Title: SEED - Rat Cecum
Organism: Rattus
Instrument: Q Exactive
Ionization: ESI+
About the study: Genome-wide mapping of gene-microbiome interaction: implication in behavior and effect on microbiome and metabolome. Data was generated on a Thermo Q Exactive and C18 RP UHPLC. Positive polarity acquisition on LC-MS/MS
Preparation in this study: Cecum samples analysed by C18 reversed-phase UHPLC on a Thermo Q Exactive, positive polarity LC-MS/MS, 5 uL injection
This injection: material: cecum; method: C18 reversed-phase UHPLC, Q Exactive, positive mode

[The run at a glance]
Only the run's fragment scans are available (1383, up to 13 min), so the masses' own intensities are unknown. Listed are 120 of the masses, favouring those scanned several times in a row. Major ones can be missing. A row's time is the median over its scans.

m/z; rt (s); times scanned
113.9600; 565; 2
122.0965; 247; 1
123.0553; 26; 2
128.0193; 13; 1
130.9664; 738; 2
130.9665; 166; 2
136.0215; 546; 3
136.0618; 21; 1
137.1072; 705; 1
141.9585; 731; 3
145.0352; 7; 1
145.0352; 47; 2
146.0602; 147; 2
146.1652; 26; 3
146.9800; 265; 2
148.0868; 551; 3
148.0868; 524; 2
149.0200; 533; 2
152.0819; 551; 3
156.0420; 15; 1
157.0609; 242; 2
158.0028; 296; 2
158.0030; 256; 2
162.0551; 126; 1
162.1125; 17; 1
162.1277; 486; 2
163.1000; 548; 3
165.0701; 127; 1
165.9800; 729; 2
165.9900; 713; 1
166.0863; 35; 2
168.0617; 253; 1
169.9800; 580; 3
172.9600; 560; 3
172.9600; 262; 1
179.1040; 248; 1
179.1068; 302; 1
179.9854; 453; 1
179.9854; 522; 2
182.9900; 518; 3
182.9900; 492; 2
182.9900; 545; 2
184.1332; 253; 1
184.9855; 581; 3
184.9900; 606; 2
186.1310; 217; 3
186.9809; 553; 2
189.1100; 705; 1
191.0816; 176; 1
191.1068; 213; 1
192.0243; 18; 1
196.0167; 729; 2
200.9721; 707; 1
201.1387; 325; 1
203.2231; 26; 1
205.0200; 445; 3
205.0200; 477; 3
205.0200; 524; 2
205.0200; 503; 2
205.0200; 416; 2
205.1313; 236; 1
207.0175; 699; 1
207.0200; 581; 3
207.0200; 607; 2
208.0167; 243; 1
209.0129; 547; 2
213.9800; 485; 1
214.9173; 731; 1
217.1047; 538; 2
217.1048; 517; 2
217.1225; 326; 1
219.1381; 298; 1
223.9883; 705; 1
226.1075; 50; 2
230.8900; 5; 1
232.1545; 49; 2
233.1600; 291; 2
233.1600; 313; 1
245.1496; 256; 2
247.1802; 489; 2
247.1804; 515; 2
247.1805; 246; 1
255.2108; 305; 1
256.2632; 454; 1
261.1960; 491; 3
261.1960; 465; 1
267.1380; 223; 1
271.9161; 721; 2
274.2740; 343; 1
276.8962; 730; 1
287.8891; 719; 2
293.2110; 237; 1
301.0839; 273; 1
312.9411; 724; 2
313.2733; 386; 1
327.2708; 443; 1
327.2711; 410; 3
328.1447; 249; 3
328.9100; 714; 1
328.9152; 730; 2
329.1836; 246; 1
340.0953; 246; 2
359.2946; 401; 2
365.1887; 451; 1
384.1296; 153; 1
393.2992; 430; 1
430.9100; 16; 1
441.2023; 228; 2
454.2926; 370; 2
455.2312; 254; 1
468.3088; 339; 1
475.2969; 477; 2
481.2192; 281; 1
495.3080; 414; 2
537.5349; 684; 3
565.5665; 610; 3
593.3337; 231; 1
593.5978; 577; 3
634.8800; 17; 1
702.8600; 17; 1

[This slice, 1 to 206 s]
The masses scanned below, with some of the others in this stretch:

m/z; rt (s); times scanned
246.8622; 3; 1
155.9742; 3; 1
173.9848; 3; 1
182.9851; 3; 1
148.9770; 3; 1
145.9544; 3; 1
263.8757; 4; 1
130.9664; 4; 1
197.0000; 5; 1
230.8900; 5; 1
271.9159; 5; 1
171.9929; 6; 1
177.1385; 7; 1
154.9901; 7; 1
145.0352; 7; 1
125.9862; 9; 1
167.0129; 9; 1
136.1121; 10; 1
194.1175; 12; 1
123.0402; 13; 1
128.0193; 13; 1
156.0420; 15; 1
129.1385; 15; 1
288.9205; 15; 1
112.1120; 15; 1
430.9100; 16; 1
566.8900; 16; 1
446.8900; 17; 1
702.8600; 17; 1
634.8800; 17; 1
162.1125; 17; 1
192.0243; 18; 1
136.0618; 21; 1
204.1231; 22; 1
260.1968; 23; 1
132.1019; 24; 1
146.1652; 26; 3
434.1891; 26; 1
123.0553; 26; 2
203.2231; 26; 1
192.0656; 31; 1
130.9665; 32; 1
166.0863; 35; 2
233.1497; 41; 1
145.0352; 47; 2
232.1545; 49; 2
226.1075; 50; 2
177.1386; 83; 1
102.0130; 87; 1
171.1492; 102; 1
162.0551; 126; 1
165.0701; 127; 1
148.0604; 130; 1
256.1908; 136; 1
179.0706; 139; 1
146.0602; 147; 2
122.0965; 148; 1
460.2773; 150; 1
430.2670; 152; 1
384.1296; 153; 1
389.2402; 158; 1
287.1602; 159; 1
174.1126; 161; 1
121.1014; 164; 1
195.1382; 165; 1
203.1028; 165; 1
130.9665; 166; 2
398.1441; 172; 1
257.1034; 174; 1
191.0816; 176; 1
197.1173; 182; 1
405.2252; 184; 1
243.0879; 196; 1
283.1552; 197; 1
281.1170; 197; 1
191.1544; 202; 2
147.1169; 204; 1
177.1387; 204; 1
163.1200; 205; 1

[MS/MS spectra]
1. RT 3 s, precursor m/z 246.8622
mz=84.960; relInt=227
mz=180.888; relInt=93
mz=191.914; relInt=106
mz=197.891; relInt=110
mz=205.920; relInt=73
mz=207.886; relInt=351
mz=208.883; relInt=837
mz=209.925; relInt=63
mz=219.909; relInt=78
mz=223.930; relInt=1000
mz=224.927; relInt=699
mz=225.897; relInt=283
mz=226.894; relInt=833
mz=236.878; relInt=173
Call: Likely inorganic or metal-containing ion. (p = 0.65)

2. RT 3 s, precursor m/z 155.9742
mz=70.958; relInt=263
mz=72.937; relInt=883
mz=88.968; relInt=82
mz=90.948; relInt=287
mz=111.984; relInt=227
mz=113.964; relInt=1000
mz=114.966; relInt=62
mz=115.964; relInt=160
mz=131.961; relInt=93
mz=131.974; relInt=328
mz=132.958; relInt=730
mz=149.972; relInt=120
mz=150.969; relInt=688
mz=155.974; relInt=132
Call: Likely inorganic or metal-containing ion. (p = 0.80)

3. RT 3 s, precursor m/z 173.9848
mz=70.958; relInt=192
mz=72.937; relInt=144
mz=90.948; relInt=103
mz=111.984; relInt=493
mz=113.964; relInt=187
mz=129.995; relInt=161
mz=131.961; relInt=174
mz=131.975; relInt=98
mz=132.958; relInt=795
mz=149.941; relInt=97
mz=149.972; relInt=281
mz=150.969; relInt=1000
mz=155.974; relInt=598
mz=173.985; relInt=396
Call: Likely inorganic or metal-containing ion. (p = 0.80)

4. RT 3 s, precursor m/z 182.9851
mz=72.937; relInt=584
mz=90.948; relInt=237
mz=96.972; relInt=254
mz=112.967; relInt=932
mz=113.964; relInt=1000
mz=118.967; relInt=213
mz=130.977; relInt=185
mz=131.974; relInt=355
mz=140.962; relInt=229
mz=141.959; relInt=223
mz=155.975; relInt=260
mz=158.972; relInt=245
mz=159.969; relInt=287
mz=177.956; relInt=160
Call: Likely inorganic or metal-containing ion. (p = 0.65)

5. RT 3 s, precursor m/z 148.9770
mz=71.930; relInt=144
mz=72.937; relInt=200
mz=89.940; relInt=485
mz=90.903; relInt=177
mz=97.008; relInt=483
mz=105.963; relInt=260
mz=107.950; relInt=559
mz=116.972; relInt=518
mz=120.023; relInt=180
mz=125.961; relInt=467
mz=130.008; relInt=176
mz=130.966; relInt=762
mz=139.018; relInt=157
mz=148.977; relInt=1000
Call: Likely inorganic or metal-containing ion. (p = 0.80)

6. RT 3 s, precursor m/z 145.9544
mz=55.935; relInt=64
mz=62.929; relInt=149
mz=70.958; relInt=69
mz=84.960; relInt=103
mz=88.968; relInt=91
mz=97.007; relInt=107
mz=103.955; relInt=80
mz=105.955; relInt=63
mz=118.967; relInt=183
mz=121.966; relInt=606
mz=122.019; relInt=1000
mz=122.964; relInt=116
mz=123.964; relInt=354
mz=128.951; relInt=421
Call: Likely inorganic or metal-containing ion. (p = 0.80)

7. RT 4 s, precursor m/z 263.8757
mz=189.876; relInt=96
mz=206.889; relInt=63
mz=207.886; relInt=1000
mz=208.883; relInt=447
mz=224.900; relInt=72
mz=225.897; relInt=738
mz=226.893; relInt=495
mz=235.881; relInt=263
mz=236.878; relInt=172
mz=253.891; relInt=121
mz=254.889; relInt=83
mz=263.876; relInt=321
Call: Likely inorganic or metal-containing ion. (p = 0.80)

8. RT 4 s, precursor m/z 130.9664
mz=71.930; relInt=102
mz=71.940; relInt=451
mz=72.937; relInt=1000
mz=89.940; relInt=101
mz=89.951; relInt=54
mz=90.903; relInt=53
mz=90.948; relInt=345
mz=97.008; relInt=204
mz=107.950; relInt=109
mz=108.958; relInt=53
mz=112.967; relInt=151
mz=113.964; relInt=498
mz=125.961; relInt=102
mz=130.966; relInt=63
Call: Likely inorganic or metal-containing ion. (p = 0.80)

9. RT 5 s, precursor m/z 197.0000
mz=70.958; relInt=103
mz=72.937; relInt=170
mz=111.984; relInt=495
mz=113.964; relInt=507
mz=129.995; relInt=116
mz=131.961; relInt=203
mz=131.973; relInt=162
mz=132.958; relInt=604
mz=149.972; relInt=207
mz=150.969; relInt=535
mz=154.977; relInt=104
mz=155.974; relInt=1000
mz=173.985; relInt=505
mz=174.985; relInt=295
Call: Likely inorganic or metal-containing ion. (p = 0.80)

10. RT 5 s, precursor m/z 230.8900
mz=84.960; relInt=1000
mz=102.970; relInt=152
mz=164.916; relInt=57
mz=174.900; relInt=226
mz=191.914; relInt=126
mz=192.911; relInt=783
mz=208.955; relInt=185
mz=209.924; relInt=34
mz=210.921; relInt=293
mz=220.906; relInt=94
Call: Likely inorganic or metal-containing ion. (p = 0.80)

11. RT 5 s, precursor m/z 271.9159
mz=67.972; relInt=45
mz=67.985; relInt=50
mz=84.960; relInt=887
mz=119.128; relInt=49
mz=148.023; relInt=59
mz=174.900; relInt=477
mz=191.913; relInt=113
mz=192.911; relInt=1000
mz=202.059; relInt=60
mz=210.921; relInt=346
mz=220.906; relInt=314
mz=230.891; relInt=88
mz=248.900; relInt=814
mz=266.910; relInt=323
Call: Likely inorganic or metal-containing ion. (p = 0.80)

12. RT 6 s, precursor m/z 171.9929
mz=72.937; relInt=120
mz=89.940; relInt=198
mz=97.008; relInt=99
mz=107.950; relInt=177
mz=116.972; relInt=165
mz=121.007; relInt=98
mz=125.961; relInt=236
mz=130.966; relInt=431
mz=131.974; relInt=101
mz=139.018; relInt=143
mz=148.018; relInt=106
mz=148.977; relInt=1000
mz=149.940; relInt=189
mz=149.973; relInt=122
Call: Likely inorganic or metal-containing ion. This scan alone may not settle the call. (p = 0.78)

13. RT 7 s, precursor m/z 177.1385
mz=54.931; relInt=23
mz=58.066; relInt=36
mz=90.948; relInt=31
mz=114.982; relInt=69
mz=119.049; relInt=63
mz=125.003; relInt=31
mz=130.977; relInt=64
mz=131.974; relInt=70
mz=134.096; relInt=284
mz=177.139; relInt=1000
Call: Likely formula C11H16N2 ([M+H]+, ion C11H17N2+).

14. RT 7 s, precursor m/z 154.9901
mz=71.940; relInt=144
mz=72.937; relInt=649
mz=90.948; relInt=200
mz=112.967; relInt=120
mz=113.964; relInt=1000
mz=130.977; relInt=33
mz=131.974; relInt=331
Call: Likely inorganic or metal-containing ion. (p = 0.80)

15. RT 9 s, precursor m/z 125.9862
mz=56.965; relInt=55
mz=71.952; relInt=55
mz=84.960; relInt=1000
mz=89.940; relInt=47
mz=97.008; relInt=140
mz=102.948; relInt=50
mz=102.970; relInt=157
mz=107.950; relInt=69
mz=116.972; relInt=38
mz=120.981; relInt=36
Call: Likely inorganic or metal-containing ion. (p = 0.80)

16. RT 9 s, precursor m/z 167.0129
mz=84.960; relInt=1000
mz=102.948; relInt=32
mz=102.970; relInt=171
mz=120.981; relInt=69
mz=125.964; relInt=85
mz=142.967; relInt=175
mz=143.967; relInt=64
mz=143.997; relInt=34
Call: Likely inorganic or metal-containing ion. (p = 0.80)

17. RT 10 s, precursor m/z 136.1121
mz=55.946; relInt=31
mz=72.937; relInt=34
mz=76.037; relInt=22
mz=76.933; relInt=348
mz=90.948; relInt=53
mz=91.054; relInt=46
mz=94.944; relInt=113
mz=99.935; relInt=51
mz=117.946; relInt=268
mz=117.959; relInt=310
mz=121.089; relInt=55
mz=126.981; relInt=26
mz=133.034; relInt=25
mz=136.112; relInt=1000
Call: Composition C9H14N+; not identified further.

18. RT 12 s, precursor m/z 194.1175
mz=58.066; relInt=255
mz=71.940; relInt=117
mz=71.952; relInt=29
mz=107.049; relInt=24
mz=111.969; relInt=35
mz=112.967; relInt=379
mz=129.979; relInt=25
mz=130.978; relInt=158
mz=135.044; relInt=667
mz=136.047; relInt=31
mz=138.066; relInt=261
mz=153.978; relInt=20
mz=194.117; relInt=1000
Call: Likely formula C11H16NO2 ([M]+, ion C11H16NO2+). (p = 0.71).
Peak formulas, by exact mass:
  58.066 C3H8N+ loss of C8H8O2
  135.044 C8H7O2+ loss of C3H9N
  194.117 C11H16NO2+ precursor
Chance of each structure for C11H16NO2 [M]+:
  (4-carboxyphenyl)methyl-trimethylazanium, C[N+](C)(C)Cc1ccc(C(=O)O)cc1: 31%
  not listed: 69%

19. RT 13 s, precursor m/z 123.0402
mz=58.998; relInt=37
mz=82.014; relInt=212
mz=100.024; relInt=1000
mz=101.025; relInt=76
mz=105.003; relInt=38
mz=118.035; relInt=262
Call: Probably not a sample metabolite as such: magnesium adduct ion, MgC4H7N2O+. (p = 0.89)

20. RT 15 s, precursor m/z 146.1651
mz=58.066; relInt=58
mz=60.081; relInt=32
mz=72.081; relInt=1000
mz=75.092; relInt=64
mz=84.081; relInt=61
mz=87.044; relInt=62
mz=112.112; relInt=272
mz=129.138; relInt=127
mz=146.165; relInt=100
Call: Neutral formula C7H19N3 ([M+H]+); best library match spermidine, SMILES NCCCCNCCCN. Compound class: Organic nitrogen compounds / Organonitrogen compounds.
Peak formulas, by exact mass:
  58.066 C3H8N+ loss of C4H12N2
  72.081 C4H10N+ (piece *CCCCN)
  75.092 C3H11N2+ loss of C4H9N
  129.138 C7H17N2+ loss of NH3
  146.165 C7H20N3+ precursor

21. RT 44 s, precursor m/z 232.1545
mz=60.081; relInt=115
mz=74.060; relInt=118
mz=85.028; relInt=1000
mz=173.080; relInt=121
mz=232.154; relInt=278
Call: acylcarnitine; CAR 4:0; C11H21NO4; [M+H]+.
Peak formulas, by exact mass:
  60.081 C3H10N+ loss of C8H12O4
  74.060 C3H8NO+ loss of C8H14O3
  85.028 C4H5O2+ loss of C7H17NO2
  173.080 C8H13O4+ loss of C3H9N
  232.154 C11H22NO4+ precursor

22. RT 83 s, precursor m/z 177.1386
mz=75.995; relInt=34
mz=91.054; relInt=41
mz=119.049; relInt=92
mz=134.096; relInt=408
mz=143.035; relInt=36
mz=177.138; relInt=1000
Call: Composition C11H17N2+; not identified further. (p = 1.00).
Peak formulas, by exact mass:
  91.054 C7H7+ loss of C4H10N2
  134.096 C9H12N+ loss of C2H5N
  177.138 C11H17N2+ precursor
Chance of each structure for C11H16N2 [M+H]+:
  1-methyl-3-phenylpiperazine, CN1CCNC(c2ccccc2)C1: 15%
  1-(3-Methylphenyl)piperazine, Cc1cccc(N2CCNCC2)c1: 10%
  1-(4-methylphenyl)piperazine, Cc1ccc(N2CCNCC2)cc1: 3%
  not listed: 72%

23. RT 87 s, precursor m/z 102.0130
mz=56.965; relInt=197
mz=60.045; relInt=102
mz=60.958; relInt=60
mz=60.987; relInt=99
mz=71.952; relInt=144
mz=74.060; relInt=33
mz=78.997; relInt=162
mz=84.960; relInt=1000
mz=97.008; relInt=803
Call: Likely inorganic or metal-containing ion. (p = 0.80)

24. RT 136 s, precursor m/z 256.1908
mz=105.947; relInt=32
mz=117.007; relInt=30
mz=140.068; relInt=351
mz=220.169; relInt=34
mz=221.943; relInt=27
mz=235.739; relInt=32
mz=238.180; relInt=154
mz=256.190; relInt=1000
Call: Tentative composition C14H26NO3+.

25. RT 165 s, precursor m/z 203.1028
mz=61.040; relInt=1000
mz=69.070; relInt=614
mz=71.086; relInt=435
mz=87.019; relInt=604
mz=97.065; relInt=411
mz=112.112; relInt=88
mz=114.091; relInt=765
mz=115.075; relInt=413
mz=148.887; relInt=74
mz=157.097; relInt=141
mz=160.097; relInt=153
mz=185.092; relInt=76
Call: [M+H]+ of C8H14N2O4; best candidate, uncertain: 2-(carbamoylcarbamoyl)-2-ethylbutanoic acid, CCC(CC)(C(=O)O)C(=O)NC(N)=O. (p = 0.63). Class: Fatty Acyls.
Peak formulas, by exact mass:
  69.070 C5H9+ loss of C3H6N2O4
  71.086 C5H11+ loss of C3H4N2O4
  87.019 C2H3N2O2+ loss of C6H12O2
  97.065 C6H9O+ loss of C2H6N2O3
  112.112 C7H14N+ loss of CHNO4
  114.091 C6H12NO+ loss of C2H3NO3
  115.075 C6H11O2+ loss of C2H4N2O2
  157.097 C7H13N2O2+ loss of CH2O2
  160.097 C7H14NO3+ loss of HNCO
  185.092 C8H13N2O3+ loss of H2O
Chance of each structure for C8H14N2O4 [M+H]+:
  2-(carbamoylcarbamoyl)-2-ethylbutanoic acid, CCC(CC)(C(=O)O)C(=O)NC(N)=O: 63%
  not listed: 37%

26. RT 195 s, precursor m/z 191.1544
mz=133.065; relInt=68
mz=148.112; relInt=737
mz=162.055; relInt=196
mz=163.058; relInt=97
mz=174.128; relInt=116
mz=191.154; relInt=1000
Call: Likely formula C12H18N2 ([M+H]+, ion C12H19N2+). (p = 0.90).
Peak formulas, by exact mass:
  148.112 C10H14N+ loss of C2H5N
  174.128 C12H16N+ loss of NH3
  191.154 C12H19N2+ precursor
Chance of each structure for C12H18N2 [M+H]+:
  1-(3,4-dimethylphenyl)piperazine, Cc1ccc(N2CCNCC2)cc1C: 12%
  1-(3,5-dimethylphenyl)piperazine, Cc1cc(C)cc(N2CCNCC2)c1: 6%
  1-(2,3-dimethylphenyl)piperazine, Cc1cccc(N2CCNCC2)c1C: 3%
  not listed: 79%

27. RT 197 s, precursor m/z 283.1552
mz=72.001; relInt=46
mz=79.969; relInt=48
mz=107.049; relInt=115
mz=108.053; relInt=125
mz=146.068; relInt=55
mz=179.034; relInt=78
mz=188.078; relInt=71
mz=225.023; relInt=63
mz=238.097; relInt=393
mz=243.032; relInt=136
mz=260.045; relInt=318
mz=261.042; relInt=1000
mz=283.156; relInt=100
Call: Composition C16H19N4O+; not identified further. This scan alone may not settle the call. Some main peaks are unassigned, so the spectrum may be mixed.

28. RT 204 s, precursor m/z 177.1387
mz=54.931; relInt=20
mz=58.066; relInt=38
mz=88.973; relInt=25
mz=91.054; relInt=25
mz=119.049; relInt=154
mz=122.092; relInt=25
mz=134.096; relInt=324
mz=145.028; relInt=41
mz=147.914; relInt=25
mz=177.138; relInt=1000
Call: Composition C11H17N2+; not identified further. (p = 1.00).
Peak formulas, by exact mass:
  58.066 C3H8N+ loss of C8H9N
  91.054 C7H7+ loss of C4H10N2
  134.096 C9H12N+ loss of C2H5N
  177.138 C11H17N2+ precursor
Chance of each structure for C11H16N2 [M+H]+:
  1-methyl-3-phenylpiperazine, CN1CCNC(c2ccccc2)C1: 15%
  1-(3-Methylphenyl)piperazine, Cc1cccc(N2CCNCC2)c1: 10%
  1-(4-methylphenyl)piperazine, Cc1ccc(N2CCNCC2)cc1: 3%
  not listed: 72%

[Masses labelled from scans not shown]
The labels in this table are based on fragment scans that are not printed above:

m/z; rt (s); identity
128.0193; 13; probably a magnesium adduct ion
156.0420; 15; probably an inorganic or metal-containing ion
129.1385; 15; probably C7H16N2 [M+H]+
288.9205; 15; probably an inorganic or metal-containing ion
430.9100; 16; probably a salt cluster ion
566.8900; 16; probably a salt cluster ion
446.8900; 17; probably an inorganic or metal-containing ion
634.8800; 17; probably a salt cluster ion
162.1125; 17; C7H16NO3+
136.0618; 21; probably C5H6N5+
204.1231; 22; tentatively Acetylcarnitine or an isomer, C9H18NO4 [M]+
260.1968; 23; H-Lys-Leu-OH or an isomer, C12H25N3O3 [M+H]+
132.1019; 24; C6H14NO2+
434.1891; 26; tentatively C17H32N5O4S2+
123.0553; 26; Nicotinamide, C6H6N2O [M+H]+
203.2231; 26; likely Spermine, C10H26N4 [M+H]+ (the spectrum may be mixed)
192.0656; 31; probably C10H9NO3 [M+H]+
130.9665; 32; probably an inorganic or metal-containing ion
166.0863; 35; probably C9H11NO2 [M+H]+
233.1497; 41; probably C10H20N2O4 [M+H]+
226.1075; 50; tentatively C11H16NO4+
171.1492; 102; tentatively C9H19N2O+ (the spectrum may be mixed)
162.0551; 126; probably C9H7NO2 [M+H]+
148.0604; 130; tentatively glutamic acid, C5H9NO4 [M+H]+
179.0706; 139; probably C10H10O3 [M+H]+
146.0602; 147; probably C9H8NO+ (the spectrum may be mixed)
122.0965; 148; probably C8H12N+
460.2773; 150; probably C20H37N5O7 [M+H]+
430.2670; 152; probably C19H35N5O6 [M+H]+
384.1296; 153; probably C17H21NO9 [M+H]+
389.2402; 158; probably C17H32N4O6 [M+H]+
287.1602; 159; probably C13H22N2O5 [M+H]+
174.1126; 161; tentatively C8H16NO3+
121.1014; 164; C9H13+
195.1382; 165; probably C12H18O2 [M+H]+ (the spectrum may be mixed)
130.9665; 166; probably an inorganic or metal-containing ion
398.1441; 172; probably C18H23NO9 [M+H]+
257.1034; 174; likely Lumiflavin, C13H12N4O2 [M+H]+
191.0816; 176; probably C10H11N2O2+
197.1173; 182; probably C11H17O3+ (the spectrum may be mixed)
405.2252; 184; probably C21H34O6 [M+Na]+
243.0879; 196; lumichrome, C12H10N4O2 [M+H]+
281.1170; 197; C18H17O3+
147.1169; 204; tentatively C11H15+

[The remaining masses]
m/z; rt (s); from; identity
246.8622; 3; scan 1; probably an inorganic or metal-containing ion
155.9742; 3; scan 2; probably an inorganic or metal-containing ion
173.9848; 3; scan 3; probably an inorganic or metal-containing ion
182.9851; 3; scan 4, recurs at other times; probably an inorganic or metal-containing ion (perhaps background, or a peak's tail)
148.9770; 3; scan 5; probably an inorganic or metal-containing ion
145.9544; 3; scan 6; probably an inorganic or metal-containing ion
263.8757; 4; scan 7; probably an inorganic or metal-containing ion
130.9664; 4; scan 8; probably an inorganic or metal-containing ion
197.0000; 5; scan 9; probably an inorganic or metal-containing ion
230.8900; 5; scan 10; probably an inorganic or metal-containing ion
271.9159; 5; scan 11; probably an inorganic or metal-containing ion
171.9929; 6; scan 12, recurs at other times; probably an inorganic or metal-containing ion (perhaps background, or a peak's tail)
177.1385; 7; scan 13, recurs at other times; probably C11H16N2 [M+H]+ (perhaps background, or a peak's tail)
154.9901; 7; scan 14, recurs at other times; probably an inorganic or metal-containing ion (perhaps background, or a peak's tail)
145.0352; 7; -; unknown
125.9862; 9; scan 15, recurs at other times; probably an inorganic or metal-containing ion (perhaps background, or a peak's tail)
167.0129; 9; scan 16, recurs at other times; probably an inorganic or metal-containing ion (perhaps background, or a peak's tail)
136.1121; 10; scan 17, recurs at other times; probably C9H14N+ (perhaps background, or a peak's tail)
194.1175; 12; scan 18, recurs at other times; probably C11H16NO2 [M]+ (perhaps background, or a peak's tail)
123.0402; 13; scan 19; probably a magnesium adduct ion
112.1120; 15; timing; probably [M+H-NH3]+ of the molecule that gives 129.1385 (C7H16N2)
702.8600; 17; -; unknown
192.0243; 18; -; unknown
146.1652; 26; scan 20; putatively spermidine, C7H19N3 [M+H]+
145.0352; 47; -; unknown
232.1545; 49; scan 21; CAR 4:0, C11H21NO4 [M+H]+
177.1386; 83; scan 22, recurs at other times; C11H17N2+ (perhaps background, or a peak's tail)
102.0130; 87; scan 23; probably an inorganic or metal-containing ion
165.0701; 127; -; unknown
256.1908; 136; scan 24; tentatively C14H26NO3+
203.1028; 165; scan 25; tentatively 2-(carbamoylcarbamoyl)-2-ethylbutanoic acid, C8H14N2O4 [M+H]+
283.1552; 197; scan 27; probably C16H19N4O+ (the spectrum may be mixed)
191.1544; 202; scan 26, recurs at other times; probably C12H18N2 [M+H]+ (perhaps background, or a peak's tail)
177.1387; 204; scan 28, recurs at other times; C11H17N2+ (perhaps background, or a peak's tail)
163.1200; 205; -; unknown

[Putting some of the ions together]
- At 15 s, 2 masses probably come from one molecule, C7H16N2: 129.1385 [M+H]+ and 112.1120 [M+H-NH3]+.